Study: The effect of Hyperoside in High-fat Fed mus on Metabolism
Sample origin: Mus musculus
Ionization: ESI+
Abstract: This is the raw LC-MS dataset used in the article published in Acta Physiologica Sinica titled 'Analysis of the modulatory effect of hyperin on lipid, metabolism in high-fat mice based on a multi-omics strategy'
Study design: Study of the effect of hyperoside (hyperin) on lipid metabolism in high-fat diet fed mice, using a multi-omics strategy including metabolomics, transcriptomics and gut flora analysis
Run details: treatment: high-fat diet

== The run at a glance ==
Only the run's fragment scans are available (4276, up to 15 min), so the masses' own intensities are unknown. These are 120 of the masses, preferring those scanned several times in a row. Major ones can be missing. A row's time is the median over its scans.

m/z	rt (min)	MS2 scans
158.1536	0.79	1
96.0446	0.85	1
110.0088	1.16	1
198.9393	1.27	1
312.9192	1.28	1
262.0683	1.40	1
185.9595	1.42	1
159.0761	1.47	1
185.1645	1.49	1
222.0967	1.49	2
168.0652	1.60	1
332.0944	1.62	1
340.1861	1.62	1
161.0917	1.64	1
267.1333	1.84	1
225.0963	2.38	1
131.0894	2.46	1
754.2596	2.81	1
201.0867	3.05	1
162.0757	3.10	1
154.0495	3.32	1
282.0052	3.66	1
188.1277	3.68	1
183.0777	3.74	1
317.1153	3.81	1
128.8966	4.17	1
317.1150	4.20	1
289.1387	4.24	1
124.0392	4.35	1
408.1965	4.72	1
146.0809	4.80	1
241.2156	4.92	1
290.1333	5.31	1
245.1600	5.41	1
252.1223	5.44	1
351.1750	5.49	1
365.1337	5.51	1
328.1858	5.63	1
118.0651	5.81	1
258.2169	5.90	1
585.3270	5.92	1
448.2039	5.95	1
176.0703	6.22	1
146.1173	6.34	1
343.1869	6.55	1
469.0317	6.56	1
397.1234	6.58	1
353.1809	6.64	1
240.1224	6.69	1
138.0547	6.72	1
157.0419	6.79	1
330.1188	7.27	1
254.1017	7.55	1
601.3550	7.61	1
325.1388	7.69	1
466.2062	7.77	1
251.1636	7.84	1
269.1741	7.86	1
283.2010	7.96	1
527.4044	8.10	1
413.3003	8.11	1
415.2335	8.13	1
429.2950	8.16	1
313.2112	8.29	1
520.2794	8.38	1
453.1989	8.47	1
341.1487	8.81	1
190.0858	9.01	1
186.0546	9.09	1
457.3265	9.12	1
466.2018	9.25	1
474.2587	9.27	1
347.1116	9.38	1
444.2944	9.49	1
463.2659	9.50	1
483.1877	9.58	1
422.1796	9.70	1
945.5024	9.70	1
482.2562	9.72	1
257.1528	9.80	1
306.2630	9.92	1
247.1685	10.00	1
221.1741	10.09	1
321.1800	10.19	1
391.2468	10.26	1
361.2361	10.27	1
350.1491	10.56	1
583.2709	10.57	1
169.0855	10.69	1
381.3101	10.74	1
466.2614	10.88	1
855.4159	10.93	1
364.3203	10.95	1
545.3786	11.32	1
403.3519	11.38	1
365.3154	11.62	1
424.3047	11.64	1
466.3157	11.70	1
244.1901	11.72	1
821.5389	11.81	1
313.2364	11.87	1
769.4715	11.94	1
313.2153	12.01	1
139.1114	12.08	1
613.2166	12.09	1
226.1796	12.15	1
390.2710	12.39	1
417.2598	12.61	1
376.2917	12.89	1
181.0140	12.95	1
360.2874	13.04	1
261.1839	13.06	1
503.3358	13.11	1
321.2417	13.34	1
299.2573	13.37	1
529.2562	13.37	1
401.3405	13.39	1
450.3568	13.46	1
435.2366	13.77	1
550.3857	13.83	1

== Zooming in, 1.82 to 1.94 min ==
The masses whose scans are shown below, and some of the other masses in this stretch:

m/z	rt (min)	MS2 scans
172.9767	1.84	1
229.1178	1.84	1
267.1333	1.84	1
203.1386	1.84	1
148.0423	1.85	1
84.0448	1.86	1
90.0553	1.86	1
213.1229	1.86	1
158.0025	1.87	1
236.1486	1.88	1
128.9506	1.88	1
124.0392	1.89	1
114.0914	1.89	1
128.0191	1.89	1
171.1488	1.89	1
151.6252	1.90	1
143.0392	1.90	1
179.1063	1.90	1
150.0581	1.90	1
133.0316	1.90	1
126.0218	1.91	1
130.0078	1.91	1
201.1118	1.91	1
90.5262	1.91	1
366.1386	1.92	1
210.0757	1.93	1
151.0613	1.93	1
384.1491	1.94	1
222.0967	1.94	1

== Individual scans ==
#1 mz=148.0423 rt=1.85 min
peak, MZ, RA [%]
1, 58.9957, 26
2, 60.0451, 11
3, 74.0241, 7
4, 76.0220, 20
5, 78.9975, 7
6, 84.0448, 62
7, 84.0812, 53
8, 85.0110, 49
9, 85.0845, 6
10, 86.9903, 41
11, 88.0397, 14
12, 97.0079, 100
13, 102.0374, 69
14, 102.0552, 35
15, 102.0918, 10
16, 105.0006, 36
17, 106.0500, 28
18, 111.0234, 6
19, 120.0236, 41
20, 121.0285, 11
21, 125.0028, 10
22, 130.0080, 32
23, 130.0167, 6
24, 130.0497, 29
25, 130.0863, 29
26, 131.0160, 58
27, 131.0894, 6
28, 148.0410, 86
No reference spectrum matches. No formula scored well. Mass differences fit NH3 to 131.0160, CH2O2 to 102.0374. By mass alone: 102.0552 C4H8NO2+, 88.0397 C3H6NO2+, 84.0812 C5H10N+, 84.0448 C4H6NO+, 74.0241 C2H4NO2+. Often a marker: 84.0812 (lysine or pipecolate immonium), 84.0448 (glutamate or glutamine fragment); isomers are possible.

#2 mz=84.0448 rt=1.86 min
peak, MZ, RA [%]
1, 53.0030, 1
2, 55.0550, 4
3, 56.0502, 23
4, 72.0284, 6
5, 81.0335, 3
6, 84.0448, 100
Likely formula C4H5NO ([M+H]+, ion C4H6NO+).
Fragment ions: 84.0448 C4H6NO+ (precursor) | 56.0502 C3H6N+ (loss of CO) | 53.0030 C3HO+ (loss of CH5N)

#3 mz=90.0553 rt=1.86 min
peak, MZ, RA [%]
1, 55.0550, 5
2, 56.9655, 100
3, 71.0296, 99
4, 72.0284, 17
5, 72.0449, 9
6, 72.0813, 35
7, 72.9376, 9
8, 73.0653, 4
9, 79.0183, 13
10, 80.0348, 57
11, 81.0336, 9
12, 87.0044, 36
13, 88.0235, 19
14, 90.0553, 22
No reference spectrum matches. No formula scored well.

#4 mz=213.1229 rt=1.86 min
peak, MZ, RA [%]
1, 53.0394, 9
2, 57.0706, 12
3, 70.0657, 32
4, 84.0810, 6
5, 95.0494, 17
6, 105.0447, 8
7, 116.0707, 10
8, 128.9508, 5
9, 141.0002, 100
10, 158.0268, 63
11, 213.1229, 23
Likely formula C10H16N2O3 ([M+H]+, ion C10H17N2O3+). Some main peaks are unassigned, so the spectrum may be mixed.

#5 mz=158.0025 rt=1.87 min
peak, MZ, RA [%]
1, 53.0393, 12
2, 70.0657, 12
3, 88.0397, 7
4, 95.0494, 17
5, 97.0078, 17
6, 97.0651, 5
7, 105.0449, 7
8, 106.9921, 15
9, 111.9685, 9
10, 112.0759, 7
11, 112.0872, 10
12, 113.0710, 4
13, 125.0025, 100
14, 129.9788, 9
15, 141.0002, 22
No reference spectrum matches. No formula scored well.

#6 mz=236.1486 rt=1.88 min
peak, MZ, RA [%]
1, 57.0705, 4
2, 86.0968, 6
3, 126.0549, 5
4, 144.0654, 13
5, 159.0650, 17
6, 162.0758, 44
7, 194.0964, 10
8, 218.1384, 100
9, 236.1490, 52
Level 3: related to the [M+H]+ ion of a known compound, CCC(C)C(C)NC(C=O)C(O)C(O)C(O)CO, with -C2H4 (-28.0313 Da). Ion C10H22NO5+, neutral C10H21NO5. The formula is firmer than the structure.
Fragment ions: 236.1490 C10H22NO5+ (precursor) | 218.1384 C10H20NO4+ (loss of H2O) | 162.0758 C6H12NO4+ (loss of C4H10O) | 126.0549 C6H8NO2+ | 57.0705 C4H9+

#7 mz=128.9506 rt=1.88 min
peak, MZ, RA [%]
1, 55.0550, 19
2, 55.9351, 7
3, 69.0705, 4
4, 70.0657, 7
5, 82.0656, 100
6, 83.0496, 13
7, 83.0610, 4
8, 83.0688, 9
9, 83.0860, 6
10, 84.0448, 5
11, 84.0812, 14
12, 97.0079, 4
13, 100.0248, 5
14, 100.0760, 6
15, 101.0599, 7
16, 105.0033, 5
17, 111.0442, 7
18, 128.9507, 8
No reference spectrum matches. No formula scored well.

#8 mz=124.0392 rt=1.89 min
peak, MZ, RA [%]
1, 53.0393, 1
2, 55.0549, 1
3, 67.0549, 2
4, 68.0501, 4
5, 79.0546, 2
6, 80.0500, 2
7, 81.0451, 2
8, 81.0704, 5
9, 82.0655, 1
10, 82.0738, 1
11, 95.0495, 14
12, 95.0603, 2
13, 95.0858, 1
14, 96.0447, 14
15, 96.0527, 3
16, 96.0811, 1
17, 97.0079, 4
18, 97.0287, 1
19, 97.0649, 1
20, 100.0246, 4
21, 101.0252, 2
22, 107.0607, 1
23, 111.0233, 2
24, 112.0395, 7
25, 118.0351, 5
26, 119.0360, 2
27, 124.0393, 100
Best ion formula, uncertain: C6H6NO2+.

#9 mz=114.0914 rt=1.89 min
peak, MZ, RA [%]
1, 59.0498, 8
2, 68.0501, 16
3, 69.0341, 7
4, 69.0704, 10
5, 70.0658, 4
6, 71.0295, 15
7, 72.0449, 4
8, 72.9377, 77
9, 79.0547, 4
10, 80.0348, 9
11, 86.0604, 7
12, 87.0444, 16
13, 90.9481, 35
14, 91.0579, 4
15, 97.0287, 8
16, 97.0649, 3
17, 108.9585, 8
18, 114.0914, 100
Likely formula C6H11NO ([M+H]+, ion C6H12NO+).

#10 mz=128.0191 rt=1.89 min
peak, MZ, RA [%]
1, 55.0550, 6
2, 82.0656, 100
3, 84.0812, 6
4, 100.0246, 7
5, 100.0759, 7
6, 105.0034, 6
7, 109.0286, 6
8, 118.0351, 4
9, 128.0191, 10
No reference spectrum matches. No formula scored well.

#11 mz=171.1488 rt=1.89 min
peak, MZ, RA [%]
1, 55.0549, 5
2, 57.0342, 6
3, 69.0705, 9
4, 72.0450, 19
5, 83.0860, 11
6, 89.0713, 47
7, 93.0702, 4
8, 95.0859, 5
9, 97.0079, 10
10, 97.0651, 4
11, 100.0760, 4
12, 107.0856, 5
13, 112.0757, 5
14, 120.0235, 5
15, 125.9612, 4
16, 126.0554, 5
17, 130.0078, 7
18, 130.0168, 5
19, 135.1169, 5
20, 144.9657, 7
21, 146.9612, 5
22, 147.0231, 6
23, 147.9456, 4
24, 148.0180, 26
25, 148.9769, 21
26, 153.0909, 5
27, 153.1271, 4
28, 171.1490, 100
[M+H]+ of C9H18N2O; a weak lead is 3-Cyclohexyl-1,1-dimethylurea, CN(C)C(=O)NC1CCCCC1 or something close to it.
Fragment ions: 171.1490 C9H19N2O+ (precursor) | 112.0757 C6H10NO+ (loss of C3H9N) | 107.0856 C8H11+ | 100.0760 C5H10NO+ (loss of C4H9N) | 97.0651 C6H9O+ (loss of C3H10N2) | 95.0859 C7H11+ (loss of C2H8N2O) | 93.0702 C7H9+ | 89.0713 C3H9N2O+ (loss of C6H10) | 83.0860 C6H11+ (loss of C3H8N2O) | 72.0450 C3H6NO+ (loss of C6H13N) | 69.0705 C5H9+ | 57.0342 C3H5O+ | 55.0549 C4H7+
Possible structures for C9H18N2O [M+H]+ (probability): 0.23 3-Cyclohexyl-1,1-dimethylurea, CN(C)C(=O)NC1CCCCC1 | 0.77 other

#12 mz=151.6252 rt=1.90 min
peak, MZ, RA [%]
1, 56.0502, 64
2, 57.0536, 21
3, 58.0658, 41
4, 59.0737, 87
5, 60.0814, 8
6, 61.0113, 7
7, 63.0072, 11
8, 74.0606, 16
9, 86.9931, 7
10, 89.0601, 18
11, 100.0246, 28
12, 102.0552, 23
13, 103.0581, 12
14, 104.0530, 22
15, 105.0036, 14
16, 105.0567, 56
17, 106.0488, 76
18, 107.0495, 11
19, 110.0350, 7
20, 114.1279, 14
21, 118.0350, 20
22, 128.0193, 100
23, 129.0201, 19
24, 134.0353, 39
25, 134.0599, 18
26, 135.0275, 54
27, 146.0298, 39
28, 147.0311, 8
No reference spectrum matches. No formula scored well.

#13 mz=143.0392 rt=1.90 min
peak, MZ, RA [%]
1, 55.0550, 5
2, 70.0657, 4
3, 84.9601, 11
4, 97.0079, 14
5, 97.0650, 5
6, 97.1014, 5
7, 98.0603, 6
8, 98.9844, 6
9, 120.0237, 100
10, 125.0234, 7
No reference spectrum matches. No formula scored well. By mass alone: 98.0603 C5H8NO+.

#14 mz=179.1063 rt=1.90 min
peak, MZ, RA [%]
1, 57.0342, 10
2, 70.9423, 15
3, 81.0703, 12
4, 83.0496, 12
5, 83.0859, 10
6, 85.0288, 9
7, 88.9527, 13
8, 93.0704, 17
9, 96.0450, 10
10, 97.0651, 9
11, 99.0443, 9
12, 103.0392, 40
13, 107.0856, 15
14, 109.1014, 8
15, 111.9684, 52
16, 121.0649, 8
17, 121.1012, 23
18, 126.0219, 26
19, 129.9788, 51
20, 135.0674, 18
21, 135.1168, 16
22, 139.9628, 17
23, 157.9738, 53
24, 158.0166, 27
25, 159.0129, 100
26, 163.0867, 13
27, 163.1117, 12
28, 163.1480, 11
Likely formula C11H14O2 ([M+H]+, ion C11H15O2+). Some main peaks are unassigned, so the spectrum may be mixed.

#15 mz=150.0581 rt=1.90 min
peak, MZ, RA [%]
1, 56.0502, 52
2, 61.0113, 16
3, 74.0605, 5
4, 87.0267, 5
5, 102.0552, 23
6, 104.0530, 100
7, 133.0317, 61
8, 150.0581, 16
C5H11NO2S, seen as [M+H]+. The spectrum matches Methionine, CSCCC(N)C(=O)O (MSI level 2). Stereochemistry is not determined.
Fragment ions: 150.0581 C5H12NO2S+ (precursor) | 133.0317 C5H9O2S+ (loss of NH3) | 104.0530 C4H10NS+ (loss of CH2O2) | 102.0552 C4H8NO2+ (loss of CH4S) | 87.0267 C4H7S+ (loss of CH5NO2) | 74.0605 C3H8NO+ (loss of C2H4OS) | 61.0113 C2H5S+ (loss of C3H7NO2) | 56.0502 C3H6N+ (loss of C2H6O2S)

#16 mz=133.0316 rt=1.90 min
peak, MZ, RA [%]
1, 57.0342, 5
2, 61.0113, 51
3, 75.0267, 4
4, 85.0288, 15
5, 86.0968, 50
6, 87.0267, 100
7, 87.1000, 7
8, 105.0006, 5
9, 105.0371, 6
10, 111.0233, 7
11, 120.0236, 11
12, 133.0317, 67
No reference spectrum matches. No formula scored well. Mass differences fit CH2O2 to 87.0267, CH4S to 85.0288. By mass alone: 85.0288 C4H5O2+.

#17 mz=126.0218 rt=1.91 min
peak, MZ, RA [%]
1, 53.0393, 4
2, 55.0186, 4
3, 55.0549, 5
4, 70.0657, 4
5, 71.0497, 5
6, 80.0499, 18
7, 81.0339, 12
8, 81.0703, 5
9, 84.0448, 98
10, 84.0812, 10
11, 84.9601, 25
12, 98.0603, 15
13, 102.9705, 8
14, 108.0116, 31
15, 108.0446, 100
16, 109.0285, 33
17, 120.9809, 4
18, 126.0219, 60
Best ion formula, uncertain: C2H8NO3S+. Some main peaks are unassigned, so the spectrum may be mixed.

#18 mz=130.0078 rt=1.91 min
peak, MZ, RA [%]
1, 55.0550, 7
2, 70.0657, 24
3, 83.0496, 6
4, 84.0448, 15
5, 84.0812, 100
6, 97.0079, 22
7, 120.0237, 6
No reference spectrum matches. No formula scored well.

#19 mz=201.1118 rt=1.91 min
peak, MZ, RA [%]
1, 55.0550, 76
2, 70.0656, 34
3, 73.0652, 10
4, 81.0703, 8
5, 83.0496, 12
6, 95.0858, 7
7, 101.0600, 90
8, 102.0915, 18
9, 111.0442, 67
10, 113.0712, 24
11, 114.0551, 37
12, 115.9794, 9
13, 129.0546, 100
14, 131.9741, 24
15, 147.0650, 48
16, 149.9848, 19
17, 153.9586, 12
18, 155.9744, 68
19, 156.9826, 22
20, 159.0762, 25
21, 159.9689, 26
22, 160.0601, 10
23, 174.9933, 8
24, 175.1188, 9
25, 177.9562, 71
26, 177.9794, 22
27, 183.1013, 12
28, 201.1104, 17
Possibly a dimer of the ion at 101.0600. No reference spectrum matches. No formula scored well. Mass differences fit H2O to 183.1013, C6H10O4 to 55.0550. By mass alone: 159.0762 C6H11N2O3+, 147.0650 C6H11O4+, 129.0546 C6H9O3+, 111.0442 C6H7O2+, 101.0600 C5H9O2+, 95.0858 C7H11+, 81.0703 C6H9+, 73.0652 C4H9O+.

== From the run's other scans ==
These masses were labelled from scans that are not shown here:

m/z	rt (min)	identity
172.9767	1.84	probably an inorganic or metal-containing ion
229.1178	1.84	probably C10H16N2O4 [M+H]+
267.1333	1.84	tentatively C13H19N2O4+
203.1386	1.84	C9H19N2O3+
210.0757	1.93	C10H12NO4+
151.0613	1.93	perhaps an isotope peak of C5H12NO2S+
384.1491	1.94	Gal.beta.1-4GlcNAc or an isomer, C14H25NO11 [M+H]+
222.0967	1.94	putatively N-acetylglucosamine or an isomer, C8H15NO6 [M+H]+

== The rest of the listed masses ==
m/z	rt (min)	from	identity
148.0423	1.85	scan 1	unassigned
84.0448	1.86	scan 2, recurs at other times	probably C4H5NO [M+H]+ (perhaps background, or a peak's tail)
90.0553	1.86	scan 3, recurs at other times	unassigned (perhaps background, or a peak's tail)
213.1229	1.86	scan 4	probably C10H16N2O3 [M+H]+ (the spectrum may be mixed)
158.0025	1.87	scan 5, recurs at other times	unassigned (perhaps background, or a peak's tail)
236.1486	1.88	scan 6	probably C10H21NO5 [M+H]+
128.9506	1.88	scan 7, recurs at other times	unassigned (perhaps background, or a peak's tail)
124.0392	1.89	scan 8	tentatively C6H6NO2+
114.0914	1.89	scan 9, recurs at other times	probably C6H11NO [M+H]+ (perhaps background, or a peak's tail)
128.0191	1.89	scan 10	unassigned
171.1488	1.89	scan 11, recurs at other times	tentatively 3-Cyclohexyl-1,1-dimethylurea or an isomer, C9H18N2O [M+H]+ (perhaps background, or a peak's tail)
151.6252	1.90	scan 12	unassigned
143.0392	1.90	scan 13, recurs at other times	unassigned (perhaps background, or a peak's tail)
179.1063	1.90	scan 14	probably C11H14O2 [M+H]+ (the spectrum may be mixed)
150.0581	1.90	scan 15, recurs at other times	putatively Methionine, C5H11NO2S [M+H]+ (perhaps background, or a peak's tail)
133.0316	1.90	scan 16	unassigned
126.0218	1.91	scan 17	tentatively C2H8NO3S+ (the spectrum may be mixed)
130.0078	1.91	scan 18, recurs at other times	unassigned (perhaps background, or a peak's tail)
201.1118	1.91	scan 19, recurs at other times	unassigned (perhaps background, or a peak's tail)
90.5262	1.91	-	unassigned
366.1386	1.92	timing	probably [M+H-H2O]+ of the molecule that gives 384.1491 (Gal.beta.1-4GlcNAc or an isomer)

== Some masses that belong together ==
- At 1.94 min, 2 masses probably come from one molecule, Gal.beta.1-4GlcNAc or an isomer (C14H25NO11): 384.1491 [M+H]+ and 366.1386 [M+H-H2O]+.